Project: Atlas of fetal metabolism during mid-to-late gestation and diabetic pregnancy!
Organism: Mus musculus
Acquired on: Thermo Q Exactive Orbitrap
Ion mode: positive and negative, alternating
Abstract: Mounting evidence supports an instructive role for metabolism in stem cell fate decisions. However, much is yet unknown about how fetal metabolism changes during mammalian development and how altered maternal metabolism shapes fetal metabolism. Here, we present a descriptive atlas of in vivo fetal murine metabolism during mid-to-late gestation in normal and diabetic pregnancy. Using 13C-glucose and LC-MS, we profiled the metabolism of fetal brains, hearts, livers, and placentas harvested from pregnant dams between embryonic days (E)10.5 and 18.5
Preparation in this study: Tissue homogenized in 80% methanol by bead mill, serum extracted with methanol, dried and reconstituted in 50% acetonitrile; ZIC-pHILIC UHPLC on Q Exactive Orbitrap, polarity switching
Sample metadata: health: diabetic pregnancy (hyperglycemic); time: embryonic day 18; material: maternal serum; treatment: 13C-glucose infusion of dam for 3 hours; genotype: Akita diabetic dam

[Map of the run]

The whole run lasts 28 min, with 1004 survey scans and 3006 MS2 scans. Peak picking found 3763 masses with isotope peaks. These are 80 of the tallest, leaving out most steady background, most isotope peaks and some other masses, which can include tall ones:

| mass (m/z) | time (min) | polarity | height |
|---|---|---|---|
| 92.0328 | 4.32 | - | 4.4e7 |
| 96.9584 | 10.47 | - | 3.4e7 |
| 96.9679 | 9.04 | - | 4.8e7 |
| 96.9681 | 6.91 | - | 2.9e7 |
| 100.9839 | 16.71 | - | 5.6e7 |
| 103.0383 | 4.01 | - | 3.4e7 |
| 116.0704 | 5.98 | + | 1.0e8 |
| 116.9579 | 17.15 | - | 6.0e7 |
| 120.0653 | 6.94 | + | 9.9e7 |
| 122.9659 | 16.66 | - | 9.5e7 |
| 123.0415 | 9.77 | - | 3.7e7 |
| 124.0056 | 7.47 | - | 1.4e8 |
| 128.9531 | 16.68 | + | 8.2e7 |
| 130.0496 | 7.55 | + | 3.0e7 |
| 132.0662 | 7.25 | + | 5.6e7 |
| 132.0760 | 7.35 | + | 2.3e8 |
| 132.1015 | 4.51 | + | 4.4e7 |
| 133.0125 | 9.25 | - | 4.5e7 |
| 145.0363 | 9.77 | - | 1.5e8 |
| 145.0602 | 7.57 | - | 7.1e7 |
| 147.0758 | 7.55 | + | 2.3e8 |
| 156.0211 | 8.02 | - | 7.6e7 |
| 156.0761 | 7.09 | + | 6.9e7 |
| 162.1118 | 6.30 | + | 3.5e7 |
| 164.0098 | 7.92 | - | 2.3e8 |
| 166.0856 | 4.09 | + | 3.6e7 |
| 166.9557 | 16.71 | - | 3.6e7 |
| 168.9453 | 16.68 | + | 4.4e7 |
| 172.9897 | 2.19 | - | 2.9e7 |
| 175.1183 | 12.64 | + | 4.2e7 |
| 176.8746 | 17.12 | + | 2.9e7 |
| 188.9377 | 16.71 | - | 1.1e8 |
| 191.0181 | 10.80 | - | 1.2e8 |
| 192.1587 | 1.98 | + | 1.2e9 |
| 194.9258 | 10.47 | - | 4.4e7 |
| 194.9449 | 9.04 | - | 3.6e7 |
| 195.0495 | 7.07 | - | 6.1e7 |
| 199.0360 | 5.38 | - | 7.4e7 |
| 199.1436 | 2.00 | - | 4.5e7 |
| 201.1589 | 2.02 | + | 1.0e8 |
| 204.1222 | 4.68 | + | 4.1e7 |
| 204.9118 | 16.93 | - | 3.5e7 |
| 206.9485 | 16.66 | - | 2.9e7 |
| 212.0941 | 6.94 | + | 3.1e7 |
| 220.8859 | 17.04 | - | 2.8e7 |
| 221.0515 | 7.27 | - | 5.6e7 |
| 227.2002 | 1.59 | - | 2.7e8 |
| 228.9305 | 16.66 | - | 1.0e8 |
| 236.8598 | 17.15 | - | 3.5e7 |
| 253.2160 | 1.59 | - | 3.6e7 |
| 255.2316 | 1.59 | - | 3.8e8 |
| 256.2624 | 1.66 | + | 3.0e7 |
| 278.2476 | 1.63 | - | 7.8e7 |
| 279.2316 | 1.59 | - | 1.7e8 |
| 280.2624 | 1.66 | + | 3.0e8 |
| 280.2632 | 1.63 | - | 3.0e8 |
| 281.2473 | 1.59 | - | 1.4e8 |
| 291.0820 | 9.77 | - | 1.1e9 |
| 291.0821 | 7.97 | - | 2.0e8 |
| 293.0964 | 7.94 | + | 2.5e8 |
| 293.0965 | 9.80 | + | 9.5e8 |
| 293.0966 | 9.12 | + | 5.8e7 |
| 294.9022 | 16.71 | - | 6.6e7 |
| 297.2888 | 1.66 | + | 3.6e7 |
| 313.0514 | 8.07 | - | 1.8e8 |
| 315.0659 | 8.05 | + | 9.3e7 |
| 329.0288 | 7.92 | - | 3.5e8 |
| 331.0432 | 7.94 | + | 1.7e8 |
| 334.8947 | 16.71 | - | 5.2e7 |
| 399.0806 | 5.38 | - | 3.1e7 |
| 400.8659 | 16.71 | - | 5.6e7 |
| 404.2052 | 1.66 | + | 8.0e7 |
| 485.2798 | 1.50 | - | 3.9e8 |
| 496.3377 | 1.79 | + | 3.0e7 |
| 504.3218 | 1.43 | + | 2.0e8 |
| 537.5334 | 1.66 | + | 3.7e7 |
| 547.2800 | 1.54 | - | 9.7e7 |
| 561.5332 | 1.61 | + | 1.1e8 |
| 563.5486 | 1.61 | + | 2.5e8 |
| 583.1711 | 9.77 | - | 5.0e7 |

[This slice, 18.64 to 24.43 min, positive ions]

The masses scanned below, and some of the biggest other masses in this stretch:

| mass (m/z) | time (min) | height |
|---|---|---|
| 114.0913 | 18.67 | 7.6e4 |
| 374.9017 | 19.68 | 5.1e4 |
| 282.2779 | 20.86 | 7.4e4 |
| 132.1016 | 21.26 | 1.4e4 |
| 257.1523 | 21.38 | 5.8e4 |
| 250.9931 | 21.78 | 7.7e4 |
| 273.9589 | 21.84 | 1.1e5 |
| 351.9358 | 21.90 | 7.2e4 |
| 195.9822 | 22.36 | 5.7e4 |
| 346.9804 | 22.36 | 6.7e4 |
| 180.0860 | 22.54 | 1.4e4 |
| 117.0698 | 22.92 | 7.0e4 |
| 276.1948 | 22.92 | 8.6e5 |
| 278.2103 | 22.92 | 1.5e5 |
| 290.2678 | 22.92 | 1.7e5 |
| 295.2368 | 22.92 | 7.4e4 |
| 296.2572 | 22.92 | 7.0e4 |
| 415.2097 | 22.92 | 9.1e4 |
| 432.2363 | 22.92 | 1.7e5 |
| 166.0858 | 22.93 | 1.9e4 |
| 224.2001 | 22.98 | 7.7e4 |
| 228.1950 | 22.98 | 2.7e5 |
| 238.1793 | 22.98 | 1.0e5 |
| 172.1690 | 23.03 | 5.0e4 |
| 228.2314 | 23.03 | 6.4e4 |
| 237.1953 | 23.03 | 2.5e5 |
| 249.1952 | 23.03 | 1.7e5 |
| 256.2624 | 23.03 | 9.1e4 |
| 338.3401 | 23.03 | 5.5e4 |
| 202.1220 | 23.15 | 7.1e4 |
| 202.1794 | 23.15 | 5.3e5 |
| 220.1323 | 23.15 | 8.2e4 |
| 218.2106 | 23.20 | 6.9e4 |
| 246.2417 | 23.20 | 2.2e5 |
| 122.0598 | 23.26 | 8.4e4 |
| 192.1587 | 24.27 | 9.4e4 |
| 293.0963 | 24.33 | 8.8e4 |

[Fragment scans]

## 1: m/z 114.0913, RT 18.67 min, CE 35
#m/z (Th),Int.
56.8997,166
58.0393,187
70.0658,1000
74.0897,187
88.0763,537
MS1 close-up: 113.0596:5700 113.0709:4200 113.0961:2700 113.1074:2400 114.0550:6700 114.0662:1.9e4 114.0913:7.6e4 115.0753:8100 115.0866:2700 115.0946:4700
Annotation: Ion formula C6H12NO+; adduct and structure open. Estimated probability 0.92.
Peaks: 88.0763 = C4H10NO+ loss of C2H2; 70.0658 = C4H8N+ loss of C2H4O
Candidates for C6H11NO [M+H]+, with the chance of each: 2,4,5-trimethyl-2,5-dihydro-1,3-oxazole, CC1=NC(C)OC1C, p=26%; none of these, p=74%

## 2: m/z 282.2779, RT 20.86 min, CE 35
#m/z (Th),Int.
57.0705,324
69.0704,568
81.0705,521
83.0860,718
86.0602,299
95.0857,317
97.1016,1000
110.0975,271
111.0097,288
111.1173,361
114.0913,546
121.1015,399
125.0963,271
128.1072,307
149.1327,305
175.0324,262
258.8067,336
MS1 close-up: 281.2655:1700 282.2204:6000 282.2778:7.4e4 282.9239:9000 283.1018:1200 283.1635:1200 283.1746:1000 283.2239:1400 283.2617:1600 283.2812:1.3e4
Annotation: [M+H]+ of C18H35NO. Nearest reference: FA 18:1 amide; the fit is partial. (fatty acid amide).
Peaks: 121.1015 = C9H13+; 111.1173 = C8H15+; 97.1016 = C7H13+; 95.0857 = C7H11+; 83.0860 = C6H11+; 81.0705 = C6H9+; 69.0704 = C5H9+; 57.0705 = C4H9+

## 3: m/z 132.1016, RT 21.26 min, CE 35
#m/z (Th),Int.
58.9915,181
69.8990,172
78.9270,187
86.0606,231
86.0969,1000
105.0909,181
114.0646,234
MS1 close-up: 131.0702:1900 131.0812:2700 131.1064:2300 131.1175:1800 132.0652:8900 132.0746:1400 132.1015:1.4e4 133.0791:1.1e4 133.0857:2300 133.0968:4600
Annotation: Ion C6H14NO2+, likely [M+H]+ of C6H13NO2; structure open. Estimated probability 0.95. Likely class: Carboxylic acids and derivatives.
Peaks: 105.0909 = C5H13O2+ loss of HCN; 86.0969 = C5H12N+ loss of CH2O2; 86.0606 = C4H8NO+ loss of C2H6O
Candidates for C6H13NO2 [M+H]+, with the chance of each: Isoleucine, CCC(C)C(N)C(=O)O, p=15%; Leucine, CC(C)CC(N)C(=O)O, p=5%; none of these, p=80%

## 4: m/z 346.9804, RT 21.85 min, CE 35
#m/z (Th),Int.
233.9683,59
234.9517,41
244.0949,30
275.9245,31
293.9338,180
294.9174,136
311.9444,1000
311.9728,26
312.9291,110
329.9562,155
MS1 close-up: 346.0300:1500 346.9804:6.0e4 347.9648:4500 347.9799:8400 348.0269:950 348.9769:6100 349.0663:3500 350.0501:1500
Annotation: Reads as inorganic or metal-containing ion. Estimated probability 0.80.

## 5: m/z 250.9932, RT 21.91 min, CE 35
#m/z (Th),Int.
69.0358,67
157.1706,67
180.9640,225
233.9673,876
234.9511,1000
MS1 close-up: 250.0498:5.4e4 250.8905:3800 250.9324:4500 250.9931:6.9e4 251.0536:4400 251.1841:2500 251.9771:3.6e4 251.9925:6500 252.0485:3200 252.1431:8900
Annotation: Reads as inorganic or metal-containing ion. Estimated probability 0.80.

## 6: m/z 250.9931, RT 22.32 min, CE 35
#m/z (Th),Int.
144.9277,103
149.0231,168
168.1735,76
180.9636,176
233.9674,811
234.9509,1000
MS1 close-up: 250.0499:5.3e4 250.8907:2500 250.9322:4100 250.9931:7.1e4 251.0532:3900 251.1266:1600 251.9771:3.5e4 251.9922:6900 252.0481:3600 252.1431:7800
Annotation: Reads as inorganic or metal-containing ion. Estimated probability 0.80.

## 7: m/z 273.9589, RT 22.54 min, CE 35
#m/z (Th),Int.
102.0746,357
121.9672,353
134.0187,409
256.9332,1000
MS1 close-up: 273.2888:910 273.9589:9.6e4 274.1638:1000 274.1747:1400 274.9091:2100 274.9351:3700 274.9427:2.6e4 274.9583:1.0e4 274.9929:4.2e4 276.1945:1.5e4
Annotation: Ion formula probably C5H6ClN5NaOS2+. This scan alone may not settle the call. Estimated probability 0.83.
Peaks: 256.9332 = C5H3ClN4NaOS2+ loss of NH3; 121.9672 = C3HNNaOS+

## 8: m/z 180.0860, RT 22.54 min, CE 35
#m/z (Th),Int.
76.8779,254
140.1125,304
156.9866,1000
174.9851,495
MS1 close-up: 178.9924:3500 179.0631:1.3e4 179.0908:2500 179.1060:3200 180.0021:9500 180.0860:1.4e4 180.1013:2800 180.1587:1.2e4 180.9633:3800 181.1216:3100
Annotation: Ion formula probably C6H14NO5+. Much of the strong signal is not assigned to this ion. The spectrum may be mixed.

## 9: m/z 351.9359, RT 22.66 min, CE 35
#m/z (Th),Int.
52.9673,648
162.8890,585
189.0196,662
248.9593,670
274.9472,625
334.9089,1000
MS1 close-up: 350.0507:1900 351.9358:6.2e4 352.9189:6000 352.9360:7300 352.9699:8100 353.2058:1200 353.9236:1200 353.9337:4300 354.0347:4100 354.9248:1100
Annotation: Reads as inorganic or metal-containing ion. Estimated probability 0.65.

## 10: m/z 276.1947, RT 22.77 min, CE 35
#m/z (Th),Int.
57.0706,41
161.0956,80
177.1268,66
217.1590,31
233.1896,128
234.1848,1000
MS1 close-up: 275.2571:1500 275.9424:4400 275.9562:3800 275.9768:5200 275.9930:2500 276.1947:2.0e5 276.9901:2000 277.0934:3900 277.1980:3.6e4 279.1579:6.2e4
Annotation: Ion formula C17H26NO2+; adduct and structure open. Estimated probability 0.93.
Peaks: 234.1848 = C15H24NO+ loss of C2H2O; 233.1896 = C16H25O+ loss of HNCO; 177.1268 = C12H17O+ loss of C5H9NO; 161.0956 = C11H13O+; 57.0706 = C4H9+
Candidates for C17H25NO2 [M+H]+, with the chance of each: CC(C)(C)c1cc(C2CC(=O)N2)cc(C(C)(C)C)c1O (in silico), p=10%; 3-(3,5-ditert-butyl-2-hydroxyphenyl)prop-2-enamide, CC(C)(C)c1cc(C=CC(N)=O)c(O)c(C(C)(C)C)c1, p=3%; none of these, p=87%

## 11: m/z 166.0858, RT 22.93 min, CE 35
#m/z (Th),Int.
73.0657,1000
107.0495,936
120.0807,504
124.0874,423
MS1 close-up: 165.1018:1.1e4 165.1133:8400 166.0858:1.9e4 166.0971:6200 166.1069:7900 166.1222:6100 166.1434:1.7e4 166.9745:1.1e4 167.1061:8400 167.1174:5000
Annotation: Ion C9H12NO2+, likely [M+H]+ of C9H11NO2; structure open. Estimated probability 0.96.
Peaks: 120.0807 = C8H10N+ loss of CH2O2; 107.0495 = C7H7O+ loss of C2H5NO; 73.0657 = C4H9O+ loss of C5H3NO
Candidates for C9H11NO2 [M+H]+, with the chance of each: Phenylalanine, NC(Cc1ccccc1)C(=O)O, p=15%; 3-amino-3-phenylpropionic acid, NC(CC(=O)O)c1ccccc1, p=10%; N-[hydroxy(phenyl)methyl]acetamide, CC(=O)NC(O)c1ccccc1, p=3%; none of these, p=72%

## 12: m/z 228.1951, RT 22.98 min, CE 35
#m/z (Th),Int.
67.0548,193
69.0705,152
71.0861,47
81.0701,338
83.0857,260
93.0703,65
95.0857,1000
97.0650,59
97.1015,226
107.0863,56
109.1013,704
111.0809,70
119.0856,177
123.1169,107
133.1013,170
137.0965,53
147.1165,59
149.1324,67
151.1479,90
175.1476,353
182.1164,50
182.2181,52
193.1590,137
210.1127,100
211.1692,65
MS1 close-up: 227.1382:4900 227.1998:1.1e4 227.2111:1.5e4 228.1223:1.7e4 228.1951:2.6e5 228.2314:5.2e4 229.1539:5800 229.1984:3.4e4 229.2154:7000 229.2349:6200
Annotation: Ion formula C13H26NO2+; adduct and structure open. Estimated probability 1.00. Likely class: Fatty Acyls.
Peaks: 211.1692 = C13H23O2+ loss of NH3; 193.1590 = C13H21O+ loss of H2O + NH3; 175.1476 = C13H19+ loss of 2 H2O + NH3; 151.1479 = C11H19+ loss of C2H7NO2; 149.1324 = C11H17+; 147.1165 = C11H15+; 133.1013 = C10H13+; 123.1169 = C9H15+; 119.0856 = C9H11+; 111.0809 = C7H11O+; 109.1013 = C8H13+; 107.0863 = C8H11+; 97.1015 = C7H13+; 97.0650 = C6H9O+; 95.0857 = C7H11+; 93.0703 = C7H9+; 83.0857 = C6H11+; 81.0701 = C6H9+; 71.0861 = C5H11+; 69.0705 = C5H9+; 67.0548 = C5H7+

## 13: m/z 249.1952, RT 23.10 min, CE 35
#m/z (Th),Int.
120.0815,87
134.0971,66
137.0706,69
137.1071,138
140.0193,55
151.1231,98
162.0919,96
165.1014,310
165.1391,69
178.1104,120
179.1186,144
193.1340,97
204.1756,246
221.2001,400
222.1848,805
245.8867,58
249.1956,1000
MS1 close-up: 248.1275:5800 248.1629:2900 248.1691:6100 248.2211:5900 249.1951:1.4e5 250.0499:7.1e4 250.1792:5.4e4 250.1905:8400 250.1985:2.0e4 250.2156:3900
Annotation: Ion formula C15H25N2O+; adduct and structure open. Estimated probability 0.92.
Peaks: 249.1956 = C15H25N2O+ (precursor); 222.1848 = C14H24NO+ loss of HCN; 221.2001 = C14H25N2+ loss of CO; 204.1756 = C14H22N+ loss of CH3NO; 193.1340 = C11H17N2O+ loss of C4H8; 179.1186 = C10H15N2O+ loss of C5H10; 178.1104 = C10H14N2O+•; 165.1391 = C10H17N2+ loss of C5H8O; 165.1014 = C9H13N2O+ loss of C6H12; 162.0919 = C10H12NO+ loss of C5H13N; 151.1231 = C9H15N2+ loss of C6H10O; 137.1071 = C8H13N2+; 137.0706 = C7H9N2O+; 134.0971 = C9H12N+; 120.0815 = C8H10N+

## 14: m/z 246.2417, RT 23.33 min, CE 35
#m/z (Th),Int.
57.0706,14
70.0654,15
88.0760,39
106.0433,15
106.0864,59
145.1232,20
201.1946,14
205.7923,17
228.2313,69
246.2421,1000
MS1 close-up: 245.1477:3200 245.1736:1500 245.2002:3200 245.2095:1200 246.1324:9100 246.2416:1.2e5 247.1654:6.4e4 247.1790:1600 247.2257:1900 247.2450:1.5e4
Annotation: Ion formula C14H32NO2+; adduct and structure open. Estimated probability 1.00.
Peaks: 246.2421 = C14H32NO2+ (precursor); 228.2313 = C14H30NO+ loss of H2O; 145.1232 = C8H17O2+; 57.0706 = C4H9+

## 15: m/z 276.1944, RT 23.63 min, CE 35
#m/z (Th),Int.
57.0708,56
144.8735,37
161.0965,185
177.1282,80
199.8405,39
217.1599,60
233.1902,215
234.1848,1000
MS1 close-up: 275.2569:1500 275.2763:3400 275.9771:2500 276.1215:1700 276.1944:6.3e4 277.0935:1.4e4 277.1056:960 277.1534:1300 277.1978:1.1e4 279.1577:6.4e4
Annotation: Ion formula C17H26NO2+; adduct and structure open. Estimated probability 0.93.
Peaks: 234.1848 = C15H24NO+ loss of C2H2O; 233.1902 = C16H25O+ loss of HNCO; 217.1599 = C15H21O+ loss of C2H5NO; 177.1282 = C12H17O+ loss of C5H9NO; 161.0965 = C11H13O+; 57.0708 = C4H9+
Candidates for C17H25NO2 [M+H]+, with the chance of each: CC(C)(C)c1cc(C2CC(=O)N2)cc(C(C)(C)C)c1O (in silico), p=10%; 3-(3,5-ditert-butyl-2-hydroxyphenyl)prop-2-enamide, CC(C)(C)c1cc(C=CC(N)=O)c(O)c(C(C)(C)C)c1, p=3%; none of these, p=87%

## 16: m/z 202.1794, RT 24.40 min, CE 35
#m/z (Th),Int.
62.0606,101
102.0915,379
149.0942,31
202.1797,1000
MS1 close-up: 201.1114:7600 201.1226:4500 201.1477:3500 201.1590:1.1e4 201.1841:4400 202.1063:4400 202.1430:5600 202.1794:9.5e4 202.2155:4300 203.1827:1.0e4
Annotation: Ion formula C11H24NO2+; adduct and structure open. Estimated probability 0.98.
Peaks: 202.1797 = C11H24NO2+ (precursor); 102.0915 = C5H12NO+; 62.0606 = C2H8NO+
Candidates for C11H23NO2 [M+H]+, with the chance of each: 4-Hydroxy-1-(2-hydroxyethyl)-2,2,6,6-tetramethylpiperidine, CC1(C)CC(O)CC(C)(C)N1CCO, p=46%; none of these, p=54%

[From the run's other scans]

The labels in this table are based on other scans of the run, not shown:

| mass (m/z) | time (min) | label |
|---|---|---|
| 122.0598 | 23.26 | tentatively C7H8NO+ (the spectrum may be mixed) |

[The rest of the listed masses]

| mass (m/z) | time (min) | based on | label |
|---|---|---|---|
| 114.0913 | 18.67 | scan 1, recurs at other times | C6H12NO+ (perhaps background, or a peak's tail) |
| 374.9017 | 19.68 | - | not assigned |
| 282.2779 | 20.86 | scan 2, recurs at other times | tentatively FA 18:1 amide or an isomer, C18H35NO [M+H]+, usually a lab contaminant (perhaps background, or a peak's tail) |
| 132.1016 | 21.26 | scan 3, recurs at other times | probably C6H13NO2 [M+H]+ (perhaps background, or a peak's tail) |
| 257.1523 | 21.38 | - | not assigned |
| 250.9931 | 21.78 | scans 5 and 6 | probably an inorganic or metal-containing ion |
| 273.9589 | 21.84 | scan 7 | tentatively C5H6ClN5NaOS2+ |
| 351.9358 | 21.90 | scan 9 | probably an inorganic or metal-containing ion |
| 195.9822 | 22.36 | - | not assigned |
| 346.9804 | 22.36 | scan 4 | probably an inorganic or metal-containing ion |
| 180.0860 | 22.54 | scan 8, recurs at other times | tentatively C6H14NO5+ (the spectrum may be mixed) (perhaps background, or a peak's tail) |
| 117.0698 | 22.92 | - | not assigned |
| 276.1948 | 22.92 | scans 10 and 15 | C17H26NO2+ |
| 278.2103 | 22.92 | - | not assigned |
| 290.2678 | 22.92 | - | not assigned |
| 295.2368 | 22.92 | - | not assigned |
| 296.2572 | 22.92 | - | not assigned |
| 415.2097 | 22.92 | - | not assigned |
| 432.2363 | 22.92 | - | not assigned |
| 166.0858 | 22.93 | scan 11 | probably C9H11NO2 [M+H]+ |
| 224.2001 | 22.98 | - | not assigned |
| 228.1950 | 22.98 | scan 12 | C13H26NO2+ |
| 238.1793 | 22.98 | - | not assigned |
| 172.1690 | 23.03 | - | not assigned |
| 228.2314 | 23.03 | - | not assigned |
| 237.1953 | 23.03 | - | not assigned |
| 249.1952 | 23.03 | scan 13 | C15H25N2O+ |
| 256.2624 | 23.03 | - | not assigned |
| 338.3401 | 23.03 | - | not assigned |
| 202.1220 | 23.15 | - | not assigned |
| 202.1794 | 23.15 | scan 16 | C11H24NO2+ |
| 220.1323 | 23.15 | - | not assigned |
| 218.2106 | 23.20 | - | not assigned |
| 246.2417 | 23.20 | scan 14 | C14H32NO2+ |
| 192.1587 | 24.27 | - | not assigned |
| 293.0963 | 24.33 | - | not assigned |